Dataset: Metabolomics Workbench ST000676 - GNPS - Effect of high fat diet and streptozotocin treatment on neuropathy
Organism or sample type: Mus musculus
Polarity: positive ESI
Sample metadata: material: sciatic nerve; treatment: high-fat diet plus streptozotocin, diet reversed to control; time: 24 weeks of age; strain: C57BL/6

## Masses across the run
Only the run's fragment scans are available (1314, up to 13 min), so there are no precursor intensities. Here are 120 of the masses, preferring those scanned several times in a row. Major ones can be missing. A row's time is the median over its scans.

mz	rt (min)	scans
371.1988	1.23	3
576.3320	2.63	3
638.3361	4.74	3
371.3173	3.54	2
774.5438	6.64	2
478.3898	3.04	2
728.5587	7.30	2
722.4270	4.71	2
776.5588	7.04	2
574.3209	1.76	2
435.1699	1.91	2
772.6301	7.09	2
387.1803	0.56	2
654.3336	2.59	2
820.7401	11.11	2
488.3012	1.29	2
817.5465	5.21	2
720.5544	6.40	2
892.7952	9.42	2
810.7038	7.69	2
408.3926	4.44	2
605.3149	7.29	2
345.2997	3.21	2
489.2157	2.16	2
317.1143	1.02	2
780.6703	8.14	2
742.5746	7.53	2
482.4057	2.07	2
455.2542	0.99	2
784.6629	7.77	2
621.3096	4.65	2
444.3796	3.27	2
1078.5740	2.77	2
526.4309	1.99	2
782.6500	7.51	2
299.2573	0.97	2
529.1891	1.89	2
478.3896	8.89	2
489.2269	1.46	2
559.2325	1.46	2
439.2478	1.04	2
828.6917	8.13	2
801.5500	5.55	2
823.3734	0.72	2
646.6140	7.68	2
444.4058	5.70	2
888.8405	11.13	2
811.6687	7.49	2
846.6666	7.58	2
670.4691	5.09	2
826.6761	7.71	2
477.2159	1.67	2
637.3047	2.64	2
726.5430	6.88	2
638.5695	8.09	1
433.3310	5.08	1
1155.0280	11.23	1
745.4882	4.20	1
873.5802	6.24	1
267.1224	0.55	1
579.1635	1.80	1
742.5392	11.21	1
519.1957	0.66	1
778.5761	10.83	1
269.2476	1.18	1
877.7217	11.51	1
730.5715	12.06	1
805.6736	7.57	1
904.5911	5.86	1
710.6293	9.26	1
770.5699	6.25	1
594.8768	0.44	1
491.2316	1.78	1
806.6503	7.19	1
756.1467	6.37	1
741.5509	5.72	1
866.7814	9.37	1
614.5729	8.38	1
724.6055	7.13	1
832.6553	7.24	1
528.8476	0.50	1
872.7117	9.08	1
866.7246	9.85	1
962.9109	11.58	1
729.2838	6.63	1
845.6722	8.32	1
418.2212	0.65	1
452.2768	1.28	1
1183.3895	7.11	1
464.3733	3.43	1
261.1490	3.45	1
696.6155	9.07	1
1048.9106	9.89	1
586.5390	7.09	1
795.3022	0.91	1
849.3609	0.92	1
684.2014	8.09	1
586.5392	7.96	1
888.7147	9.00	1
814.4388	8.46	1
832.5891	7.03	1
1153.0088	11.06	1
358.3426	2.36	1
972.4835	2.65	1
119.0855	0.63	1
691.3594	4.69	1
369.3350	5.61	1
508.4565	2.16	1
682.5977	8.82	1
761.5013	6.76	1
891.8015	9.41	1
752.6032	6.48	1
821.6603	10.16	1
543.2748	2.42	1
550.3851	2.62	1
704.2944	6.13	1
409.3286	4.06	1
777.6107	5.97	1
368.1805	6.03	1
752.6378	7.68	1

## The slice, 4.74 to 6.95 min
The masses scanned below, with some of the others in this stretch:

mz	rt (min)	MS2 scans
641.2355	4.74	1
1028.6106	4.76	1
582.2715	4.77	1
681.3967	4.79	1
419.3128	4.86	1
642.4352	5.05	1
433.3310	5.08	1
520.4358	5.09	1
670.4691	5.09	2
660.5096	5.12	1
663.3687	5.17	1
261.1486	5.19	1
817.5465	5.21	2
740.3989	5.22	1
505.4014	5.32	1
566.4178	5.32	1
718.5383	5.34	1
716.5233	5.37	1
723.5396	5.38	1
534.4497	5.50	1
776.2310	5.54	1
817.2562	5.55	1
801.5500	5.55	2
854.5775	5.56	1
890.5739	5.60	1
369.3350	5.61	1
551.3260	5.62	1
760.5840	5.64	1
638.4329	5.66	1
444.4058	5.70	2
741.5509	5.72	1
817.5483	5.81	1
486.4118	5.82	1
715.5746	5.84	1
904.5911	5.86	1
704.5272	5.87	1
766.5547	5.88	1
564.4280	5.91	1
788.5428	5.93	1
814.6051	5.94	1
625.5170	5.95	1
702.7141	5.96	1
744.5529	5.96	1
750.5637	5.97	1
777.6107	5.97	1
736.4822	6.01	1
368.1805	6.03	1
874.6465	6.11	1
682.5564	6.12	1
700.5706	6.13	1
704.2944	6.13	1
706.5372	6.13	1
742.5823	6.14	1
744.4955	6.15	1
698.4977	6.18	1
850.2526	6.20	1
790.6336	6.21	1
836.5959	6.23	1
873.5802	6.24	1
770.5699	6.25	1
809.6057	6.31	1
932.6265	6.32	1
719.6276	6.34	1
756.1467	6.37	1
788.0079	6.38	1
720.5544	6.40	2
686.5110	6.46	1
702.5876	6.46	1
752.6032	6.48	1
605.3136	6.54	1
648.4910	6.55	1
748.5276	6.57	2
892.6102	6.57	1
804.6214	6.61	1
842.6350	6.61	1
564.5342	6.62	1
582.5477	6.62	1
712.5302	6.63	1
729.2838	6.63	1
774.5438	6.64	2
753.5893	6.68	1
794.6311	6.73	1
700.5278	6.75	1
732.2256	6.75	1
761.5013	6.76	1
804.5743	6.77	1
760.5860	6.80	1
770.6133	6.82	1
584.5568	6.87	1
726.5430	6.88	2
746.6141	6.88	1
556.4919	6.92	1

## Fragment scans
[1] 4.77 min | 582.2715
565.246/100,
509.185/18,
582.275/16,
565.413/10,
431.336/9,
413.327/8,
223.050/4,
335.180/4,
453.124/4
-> Tentative composition C29H46NO7P2+. Confidence 0.59.
Peak formulas, by exact mass: 509.185 = C25H35O7P2+ (loss of C4H11N); 565.246 = C29H43O7P2+ (loss of NH3); 582.275 = C29H46NO7P2+ (precursor)

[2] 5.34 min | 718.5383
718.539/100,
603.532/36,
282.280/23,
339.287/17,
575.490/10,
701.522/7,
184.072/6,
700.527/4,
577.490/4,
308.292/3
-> Tentative composition C39H77NO8P+. Confidence 0.53.
Peak formulas, by exact mass: 184.072 = C5H15NO4P+; 282.280 = C18H36NO+; 339.287 = C21H39O3+; 700.527 = C39H75NO7P+ (loss of H2O); 718.539 = C39H77NO8P+ (precursor)

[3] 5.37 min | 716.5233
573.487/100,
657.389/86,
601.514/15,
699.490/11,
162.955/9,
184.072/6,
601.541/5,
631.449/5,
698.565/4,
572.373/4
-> Tentative composition C39H75NO8P+. A better scan would help confirm this. Confidence 0.69.
Peak formulas, by exact mass: 184.072 = C5H15NO4P+; 572.373 = C30H55NO7P+; 573.487 = C37H65O4+; 631.449 = C38H64O5P+; 699.490 = C39H72O8P+ (loss of NH3)

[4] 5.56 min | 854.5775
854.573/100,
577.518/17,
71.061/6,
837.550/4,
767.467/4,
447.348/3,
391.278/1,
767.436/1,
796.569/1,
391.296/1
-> Fragments are those of a phosphatidylinositol. Mass fits PI 34:1, C43H81O13P, as [M+NH4]+.
Peak formulas, by exact mass: 447.348 = C28H47O4+; 577.518 = C37H69O4+; 767.467 = C38H72O13P+ (loss of C5H13N); 796.569 = C41H83NO11P+ (loss of C2H2O2); 837.550 = C43H82O13P+ (loss of NH3); 854.573 = C43H85NO13P+ (precursor)

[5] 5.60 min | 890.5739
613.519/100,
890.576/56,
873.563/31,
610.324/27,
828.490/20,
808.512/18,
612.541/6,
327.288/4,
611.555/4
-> Level 3: PI 37:4 | C46H81O13P | [M+NH4]+.
Peak formulas, by exact mass: 613.519 = C40H69O4+; 808.512 = C44H75NO10P+; 890.576 = C46H85NO13P+ (precursor)

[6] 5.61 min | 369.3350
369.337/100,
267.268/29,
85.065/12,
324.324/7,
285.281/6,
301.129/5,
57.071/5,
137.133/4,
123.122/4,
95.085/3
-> Tentative composition C23H45O3+. A better scan would help confirm this. Confidence 0.80.
Ranked candidates for C23H44O3 [M+H]+: 1-(oxan-2-yloxy)octadecan-9-one, CCCCCCCCCC(=O)CCCCCCCCOC1CCCCO1 (0.09); oxolan-2-ylmethyl octadecanoate, CCCCCCCCCCCCCCCCCC(=O)OCC1CCCO1 (0.05); other (0.86)
Peak formulas, by exact mass: 57.071 = C4H9+; 85.065 = C5H9O+; 95.085 = C7H11+; 137.133 = C10H17+; 267.268 = C18H35O+; 369.337 = C23H45O3+ (precursor)

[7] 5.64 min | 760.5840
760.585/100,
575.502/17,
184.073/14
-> Lipid PC 34:1 (C42H82NO8P, [M+H]+); chains and positions are not fixed. Confidence 0.93.
Peak formulas, by exact mass: 184.073 = C5H15NO4P+; 575.502 = C37H67O4+; 760.585 = C42H83NO8P+ (precursor)

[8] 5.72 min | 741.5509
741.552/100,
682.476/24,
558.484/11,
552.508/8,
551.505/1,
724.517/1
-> C39H79N2NaO7P+; most likely C39H79N2O7P as [M+Na]+. No structure assigned. Confidence 0.94.
Peak formulas, by exact mass: 682.476 = C36H70NNaO7P+ (loss of C3H9N); 741.552 = C39H79N2NaO7P+ (precursor)

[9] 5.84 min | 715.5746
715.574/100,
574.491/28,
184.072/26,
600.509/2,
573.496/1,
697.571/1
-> Fragments are those of a sphingomyelin. Mass fits SM 35:2;O2, C40H79N2O6P, as [M+H]+. Only the total of carbons and double bonds is known.
Peak formulas, by exact mass: 184.072 = C5H15NO4P+; 600.509 = C35H71NO4P+; 715.574 = C40H80N2O6P+ (precursor)

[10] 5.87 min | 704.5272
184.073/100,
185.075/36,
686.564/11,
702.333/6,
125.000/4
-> C38H75NO8P+; most likely C38H74NO8P as [M+H]+. No structure assigned. Confidence 0.98. Likely class: Glycerophospholipids.
Peak formulas, by exact mass: 184.073 = C5H15NO4P+

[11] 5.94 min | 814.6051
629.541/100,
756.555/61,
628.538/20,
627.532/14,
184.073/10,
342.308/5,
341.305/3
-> Tentative composition C47H86NNaO6P+. This ion alone may not settle the call. Confidence 0.51.

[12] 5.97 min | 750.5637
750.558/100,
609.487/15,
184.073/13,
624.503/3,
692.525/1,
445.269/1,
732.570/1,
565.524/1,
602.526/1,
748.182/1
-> Tentative composition C40H81NO9P+. Confidence 0.56.
Peak formulas, by exact mass: 184.073 = C5H15NO4P+; 609.487 = C33H70O7P+; 692.525 = C37H75NO8P+ (loss of C3H6O); 750.558 = C40H81NO9P+ (precursor)

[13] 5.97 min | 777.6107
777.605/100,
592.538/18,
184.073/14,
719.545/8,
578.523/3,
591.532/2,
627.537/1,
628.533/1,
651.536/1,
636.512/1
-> Tentative composition C42H86N2O8P+. This ion alone may not settle the call. Confidence 0.57.
Peak formulas, by exact mass: 184.073 = C5H15NO4P+; 578.523 = C33H73NO4P+; 592.538 = C34H75NO4P+; 777.605 = C42H86N2O8P+ (precursor)

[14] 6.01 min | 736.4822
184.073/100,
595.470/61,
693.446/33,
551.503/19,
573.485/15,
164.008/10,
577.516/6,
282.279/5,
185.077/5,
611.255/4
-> Composition C39H72NNaO8P+; not identified further. Confidence 0.96.
Peak formulas, by exact mass: 164.008 = C2H8NNaO4P+; 282.279 = C18H36NO+; 693.446 = C37H67NaO8P+ (loss of C2H5N)

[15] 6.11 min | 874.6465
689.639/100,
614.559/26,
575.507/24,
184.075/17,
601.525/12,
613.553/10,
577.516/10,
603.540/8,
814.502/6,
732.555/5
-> C48H93NO10P+; most likely C48H92NO10P as [M+H]+. No structure assigned. Confidence 0.93. Likely class: Glycerophospholipids.
Peak formulas, by exact mass: 575.507 = C37H67O4+; 577.516 = C37H69O4+; 613.553 = C41H73O3+; 614.559 = C37H77NO3P+; 732.555 = C40H79NO8P+

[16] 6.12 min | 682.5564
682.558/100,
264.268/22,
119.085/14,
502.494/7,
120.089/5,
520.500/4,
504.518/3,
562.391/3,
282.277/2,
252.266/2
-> Mass differences fit C6H10O5 to 520.500, C6H12O6 to 502.494.

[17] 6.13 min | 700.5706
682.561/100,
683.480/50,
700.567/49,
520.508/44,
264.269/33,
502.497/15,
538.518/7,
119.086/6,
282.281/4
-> Fragments are those of a hexosylceramide. Mass fits HexCer 18:1;O2/16:0, C40H77NO8, as [M+H]+.
Peak formulas, by exact mass: 119.086 = C9H11+; 264.269 = C18H34N+; 502.497 = C34H64NO+; 520.508 = C34H66NO2+; 538.518 = C34H68NO3+; 682.561 = C40H76NO7+ (loss of H2O); 700.567 = C40H78NO8+ (precursor)

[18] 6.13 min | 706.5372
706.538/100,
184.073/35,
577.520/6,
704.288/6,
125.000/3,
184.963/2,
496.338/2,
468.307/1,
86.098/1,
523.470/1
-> [M+H]+ of PC 30:0, C38H76NO8P (rule-based lipid annotation).
Peak formulas, by exact mass: 125.000 = C2H6O4P+; 184.073 = C5H15NO4P+; 496.338 = C24H51NO7P+; 577.520 = C37H69O4+; 706.538 = C38H77NO8P+ (precursor)

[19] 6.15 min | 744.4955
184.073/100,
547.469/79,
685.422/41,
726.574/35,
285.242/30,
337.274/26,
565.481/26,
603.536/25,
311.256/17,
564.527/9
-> Comes out with scan 18, and together they fit one molecule, C38H76NO8P, as [M+H]+ there and [M+K]+ here. Likely the lipid PC 30:0 (C38H76NO8P, [M+K]+). This ion alone may not settle the call. Confidence 0.80.
Peak formulas, by exact mass: 285.242 = C17H33O3+; 311.256 = C19H35O3+; 337.274 = C21H37O3+; 547.469 = C35H63O4+; 565.481 = C35H65O5+; 685.422 = C35H67KO8P+ (loss of C3H9N)

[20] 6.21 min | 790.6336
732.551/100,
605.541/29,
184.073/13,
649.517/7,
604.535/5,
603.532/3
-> Tentative composition C44H89NO8P+. Confidence 0.89. Likely class: Glycerophospholipids. A better scan would help confirm this.
Peak formulas, by exact mass: 184.073 = C5H15NO4P+; 605.541 = C38H71NO4+•; 649.517 = C36H74O7P+; 732.551 = C40H79NO8P+ (loss of C4H10)

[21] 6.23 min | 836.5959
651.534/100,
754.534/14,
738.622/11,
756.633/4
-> Likely the lipid SHexCer 38:1;O2 (C44H85NO11S, [M+H]+). A better scan would help confirm this. Confidence 0.83.
Peak formulas, by exact mass: 738.622 = C44H84NO7+ (loss of H2O4S); 754.534 = C42H76NO8S+

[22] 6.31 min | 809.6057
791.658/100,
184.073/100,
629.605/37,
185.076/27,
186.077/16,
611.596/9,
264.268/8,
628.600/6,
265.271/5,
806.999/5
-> Tentative composition C42H86N2O10P+. This ion alone may not settle the call.

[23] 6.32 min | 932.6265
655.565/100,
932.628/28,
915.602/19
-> C49H91NO13P+; most likely C49H87O13P as [M+NH4]+. No structure assigned. Confidence 1.00. Likely class: Glycerophospholipids.
Peak formulas, by exact mass: 655.565 = C43H75O4+; 932.628 = C49H91NO13P+ (precursor)

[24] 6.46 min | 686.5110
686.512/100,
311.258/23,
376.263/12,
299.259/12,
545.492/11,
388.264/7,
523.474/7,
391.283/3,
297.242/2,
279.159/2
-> C38H73NO7P+; most likely C38H72NO7P as [M+H]+. No structure assigned. Confidence 0.96. Likely class: Glycerophospholipids.
Peak formulas, by exact mass: 279.159 = C16H23O4+; 297.242 = C18H33O3+; 299.259 = C18H35O3+; 311.258 = C19H35O3+; 391.283 = C24H39O4+; 523.474 = C33H63O4+; 545.492 = C36H65O3+; 686.512 = C38H73NO7P+ (precursor)

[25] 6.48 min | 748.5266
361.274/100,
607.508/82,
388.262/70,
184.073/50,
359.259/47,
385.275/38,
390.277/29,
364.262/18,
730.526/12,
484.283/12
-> Composition C43H75NO7P+; not identified further. Confidence 1.00. Likely class: Glycerophospholipids.
Peak formulas, by exact mass: 184.073 = C5H15NO4P+; 359.259 = C23H35O3+; 361.274 = C23H37O3+; 385.275 = C25H37O3+; 484.283 = C25H43NO6P+; 607.508 = C41H67O3+

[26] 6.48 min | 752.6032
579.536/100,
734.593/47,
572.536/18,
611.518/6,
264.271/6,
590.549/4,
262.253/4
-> C44H82NO8+; most likely C44H81NO8 as [M+H]+. No structure assigned. Confidence 0.95. Likely class: Sphingolipids.
Peak formulas, by exact mass: 579.536 = C37H71O4+; 590.549 = C38H72NO3+; 734.593 = C44H80NO7+ (loss of H2O)

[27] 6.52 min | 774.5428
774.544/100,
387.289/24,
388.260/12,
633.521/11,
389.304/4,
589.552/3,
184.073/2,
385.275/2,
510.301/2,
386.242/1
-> Composition C45H77NO7P+; not identified further. Confidence 0.99. Likely class: Glycerophospholipids.
Peak formulas, by exact mass: 184.073 = C5H15NO4P+; 385.275 = C25H37O3+; 387.289 = C25H39O3+; 389.304 = C25H41O3+; 510.301 = C27H45NO6P+; 589.552 = C39H73O3+; 774.544 = C45H77NO7P+ (precursor)

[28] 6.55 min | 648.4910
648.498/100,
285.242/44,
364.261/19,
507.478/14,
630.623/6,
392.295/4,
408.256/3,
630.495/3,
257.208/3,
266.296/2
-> C35H71NO7P+; most likely C35H70NO7P as [M+H]+. No structure assigned. Confidence 0.98.
Peak formulas, by exact mass: 285.242 = C17H33O3+; 364.261 = C18H39NO4P+; 392.295 = C20H43NO4P+; 507.478 = C33H63O3+; 648.498 = C35H71NO7P+ (precursor)

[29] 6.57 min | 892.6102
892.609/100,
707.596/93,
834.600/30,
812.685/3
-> [M+H]+ of PS 44:6, C50H86NO10P (rule-based lipid annotation).
Peak formulas, by exact mass: 834.600 = C48H85NO8P+ (loss of C2H2O2); 892.609 = C50H87NO10P+ (precursor)

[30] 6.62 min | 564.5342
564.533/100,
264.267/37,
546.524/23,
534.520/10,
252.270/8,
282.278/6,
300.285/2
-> Fragments are those of a ceramide. Mass fits Cer 18:1;O2/18:1, C36H69NO3, as [M+H]+.
Peak formulas, by exact mass: 252.270 = C17H34N+; 264.267 = C18H34N+; 282.278 = C18H36NO+; 534.520 = C35H68NO2+ (loss of CH2O); 546.524 = C36H68NO2+ (loss of H2O); 564.533 = C36H70NO3+ (precursor)

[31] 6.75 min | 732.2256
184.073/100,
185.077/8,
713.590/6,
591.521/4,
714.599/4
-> Formula candidates: C36H39NNaO14+ 0.22.

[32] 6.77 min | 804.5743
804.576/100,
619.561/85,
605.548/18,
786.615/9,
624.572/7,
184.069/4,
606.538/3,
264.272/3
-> Level 3: PS 37:1 | C43H82NO10P | [M+H]+.
Peak formulas, by exact mass: 605.548 = C39H73O4+; 624.572 = C42H74NO2+; 804.576 = C43H83NO10P+ (precursor)

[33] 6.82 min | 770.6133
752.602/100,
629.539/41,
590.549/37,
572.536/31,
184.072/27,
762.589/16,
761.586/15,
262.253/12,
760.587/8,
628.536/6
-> C44H84NO9+; most likely C44H83NO9 as [M+H]+. No structure assigned. Confidence 0.98. Likely class: Sphingolipids.
Peak formulas, by exact mass: 262.253 = C18H32N+; 590.549 = C38H72NO3+; 752.602 = C44H82NO8+ (loss of H2O)

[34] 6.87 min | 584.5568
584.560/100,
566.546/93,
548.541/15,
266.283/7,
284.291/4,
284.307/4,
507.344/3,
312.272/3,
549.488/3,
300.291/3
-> A weak lead: Cer 36:0;O3, C36H73NO4, [M+H]+. Confidence 0.52.
Peak formulas, by exact mass: 266.283 = C18H36N+; 548.541 = C36H70NO2+ (loss of 2 H2O); 566.546 = C36H72NO3+ (loss of H2O); 584.560 = C36H74NO4+ (precursor)

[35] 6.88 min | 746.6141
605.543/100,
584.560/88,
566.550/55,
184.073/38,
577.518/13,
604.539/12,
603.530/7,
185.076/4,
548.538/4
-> Formula candidates: C41H85N3O6P+ 0.13. Mass differences fit C6H10O5 to 584.560, C6H12O6 to 566.550.

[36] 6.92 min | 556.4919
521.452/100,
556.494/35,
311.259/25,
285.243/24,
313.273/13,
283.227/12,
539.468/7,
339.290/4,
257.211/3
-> Lipid: DG 30:1 (C33H62O5, [M+NH4]+).
Peak formulas, by exact mass: 283.227 = C17H31O3+; 285.243 = C17H33O3+; 311.259 = C19H35O3+; 313.273 = C19H37O3+; 339.290 = C21H39O3+; 521.452 = C33H61O4+ (loss of H2O + NH3); 539.468 = C33H63O5+ (loss of NH3); 556.494 = C33H66NO5+ (precursor)

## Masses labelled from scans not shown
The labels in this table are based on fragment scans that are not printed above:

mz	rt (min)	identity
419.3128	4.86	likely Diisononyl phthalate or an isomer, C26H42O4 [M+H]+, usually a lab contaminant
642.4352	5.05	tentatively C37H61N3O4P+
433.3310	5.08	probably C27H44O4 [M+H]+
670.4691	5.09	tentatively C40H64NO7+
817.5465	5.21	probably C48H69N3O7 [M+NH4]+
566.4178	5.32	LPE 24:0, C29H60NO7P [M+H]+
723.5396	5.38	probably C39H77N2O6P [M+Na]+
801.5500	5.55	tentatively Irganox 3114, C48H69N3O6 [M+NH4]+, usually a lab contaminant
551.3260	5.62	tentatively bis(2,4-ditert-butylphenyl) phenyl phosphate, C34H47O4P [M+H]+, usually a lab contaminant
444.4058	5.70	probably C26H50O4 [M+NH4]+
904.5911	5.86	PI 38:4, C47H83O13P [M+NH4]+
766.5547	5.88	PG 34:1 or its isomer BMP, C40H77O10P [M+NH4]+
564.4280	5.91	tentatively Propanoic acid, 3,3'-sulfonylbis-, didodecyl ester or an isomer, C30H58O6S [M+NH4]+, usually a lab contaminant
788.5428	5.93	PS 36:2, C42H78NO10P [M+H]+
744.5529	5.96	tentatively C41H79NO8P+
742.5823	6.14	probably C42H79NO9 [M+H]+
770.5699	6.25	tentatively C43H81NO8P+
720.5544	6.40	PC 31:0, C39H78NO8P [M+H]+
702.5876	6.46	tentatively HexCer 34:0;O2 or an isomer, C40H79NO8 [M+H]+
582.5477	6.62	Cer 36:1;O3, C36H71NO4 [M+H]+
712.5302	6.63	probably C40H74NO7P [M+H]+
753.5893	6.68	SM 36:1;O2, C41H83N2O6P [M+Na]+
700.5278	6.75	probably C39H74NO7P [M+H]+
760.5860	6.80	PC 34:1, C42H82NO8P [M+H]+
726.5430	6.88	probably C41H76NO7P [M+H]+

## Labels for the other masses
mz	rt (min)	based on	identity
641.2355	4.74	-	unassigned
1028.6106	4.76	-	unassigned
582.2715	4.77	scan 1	tentatively C29H46NO7P2+
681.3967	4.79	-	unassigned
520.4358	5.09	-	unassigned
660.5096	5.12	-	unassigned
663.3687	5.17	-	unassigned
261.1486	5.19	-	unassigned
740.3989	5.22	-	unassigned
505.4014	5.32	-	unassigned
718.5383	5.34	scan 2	tentatively C39H77NO8P+
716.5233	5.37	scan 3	tentatively C39H75NO8P+
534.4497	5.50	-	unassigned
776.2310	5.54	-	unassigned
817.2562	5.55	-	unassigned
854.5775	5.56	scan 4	PI 34:1, C43H81O13P [M+NH4]+
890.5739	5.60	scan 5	PI 37:4, C46H81O13P [M+NH4]+
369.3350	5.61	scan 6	tentatively C23H45O3+
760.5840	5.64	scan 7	PC 34:1, C42H82NO8P [M+H]+
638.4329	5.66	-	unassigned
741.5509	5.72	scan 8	probably C39H79N2O7P [M+Na]+
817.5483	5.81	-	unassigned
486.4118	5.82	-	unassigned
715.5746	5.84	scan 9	SM 35:2;O2, C40H79N2O6P [M+H]+
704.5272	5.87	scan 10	probably C38H74NO8P [M+H]+
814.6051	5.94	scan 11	tentatively C47H86NNaO6P+
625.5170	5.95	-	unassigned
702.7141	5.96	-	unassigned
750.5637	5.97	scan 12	tentatively C40H81NO9P+
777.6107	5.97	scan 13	tentatively C42H86N2O8P+
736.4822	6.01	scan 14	C39H72NNaO8P+
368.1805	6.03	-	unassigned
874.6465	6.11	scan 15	probably C48H92NO10P [M+H]+
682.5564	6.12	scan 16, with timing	probably [M+H-H2O]+ of the molecule that gives 700.5706 (HexCer 18:1;O2/16:0)
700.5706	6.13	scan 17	HexCer 18:1;O2/16:0, C40H77NO8 [M+H]+
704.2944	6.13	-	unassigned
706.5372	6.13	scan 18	PC 30:0, C38H76NO8P [M+H]+
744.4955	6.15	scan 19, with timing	probably [M+K]+ of the molecule that gives 706.5372 (PC 30:0)
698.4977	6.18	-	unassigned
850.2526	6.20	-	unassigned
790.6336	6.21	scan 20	tentatively C44H89NO8P+
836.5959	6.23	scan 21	likely SHexCer 38:1;O2, C44H85NO11S [M+H]+
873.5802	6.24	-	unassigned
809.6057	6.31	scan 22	tentatively C42H86N2O10P+
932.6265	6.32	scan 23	probably C49H87O13P [M+NH4]+
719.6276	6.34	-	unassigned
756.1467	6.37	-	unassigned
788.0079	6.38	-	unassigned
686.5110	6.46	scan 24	probably C38H72NO7P [M+H]+
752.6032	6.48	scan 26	probably C44H81NO8 [M+H]+
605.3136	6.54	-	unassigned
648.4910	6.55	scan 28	probably C35H70NO7P [M+H]+
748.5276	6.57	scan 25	C43H75NO7P+
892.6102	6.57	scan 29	PS 44:6, C50H86NO10P [M+H]+
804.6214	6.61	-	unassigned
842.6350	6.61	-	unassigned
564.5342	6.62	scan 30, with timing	Cer 18:1;O2/18:1, C36H69NO3 [M+H]+, though it may just be [M+H-H2O]+ of the molecule that gives 582.5477 (Cer 36:1;O3)
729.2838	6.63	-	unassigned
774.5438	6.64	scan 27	C45H77NO7P+
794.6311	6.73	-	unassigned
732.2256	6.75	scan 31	unassigned
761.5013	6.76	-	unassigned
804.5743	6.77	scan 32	PS 37:1, C43H82NO10P [M+H]+
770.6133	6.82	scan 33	probably C44H83NO9 [M+H]+
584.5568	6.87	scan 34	tentatively Cer 36:0;O3, C36H73NO4 [M+H]+
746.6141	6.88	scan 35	unassigned
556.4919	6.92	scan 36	DG 30:1, C33H62O5 [M+NH4]+

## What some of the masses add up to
- At 6.13 min, 2 masses probably come from one molecule, HexCer 18:1;O2/16:0 (C40H77NO8): 700.5706 [M+H]+ and 682.5564 [M+H-H2O]+.
- At 6.13 min, 2 masses probably come from one molecule, PC 30:0 (C38H76NO8P): 706.5372 [M+H]+ and 744.4955 [M+K]+.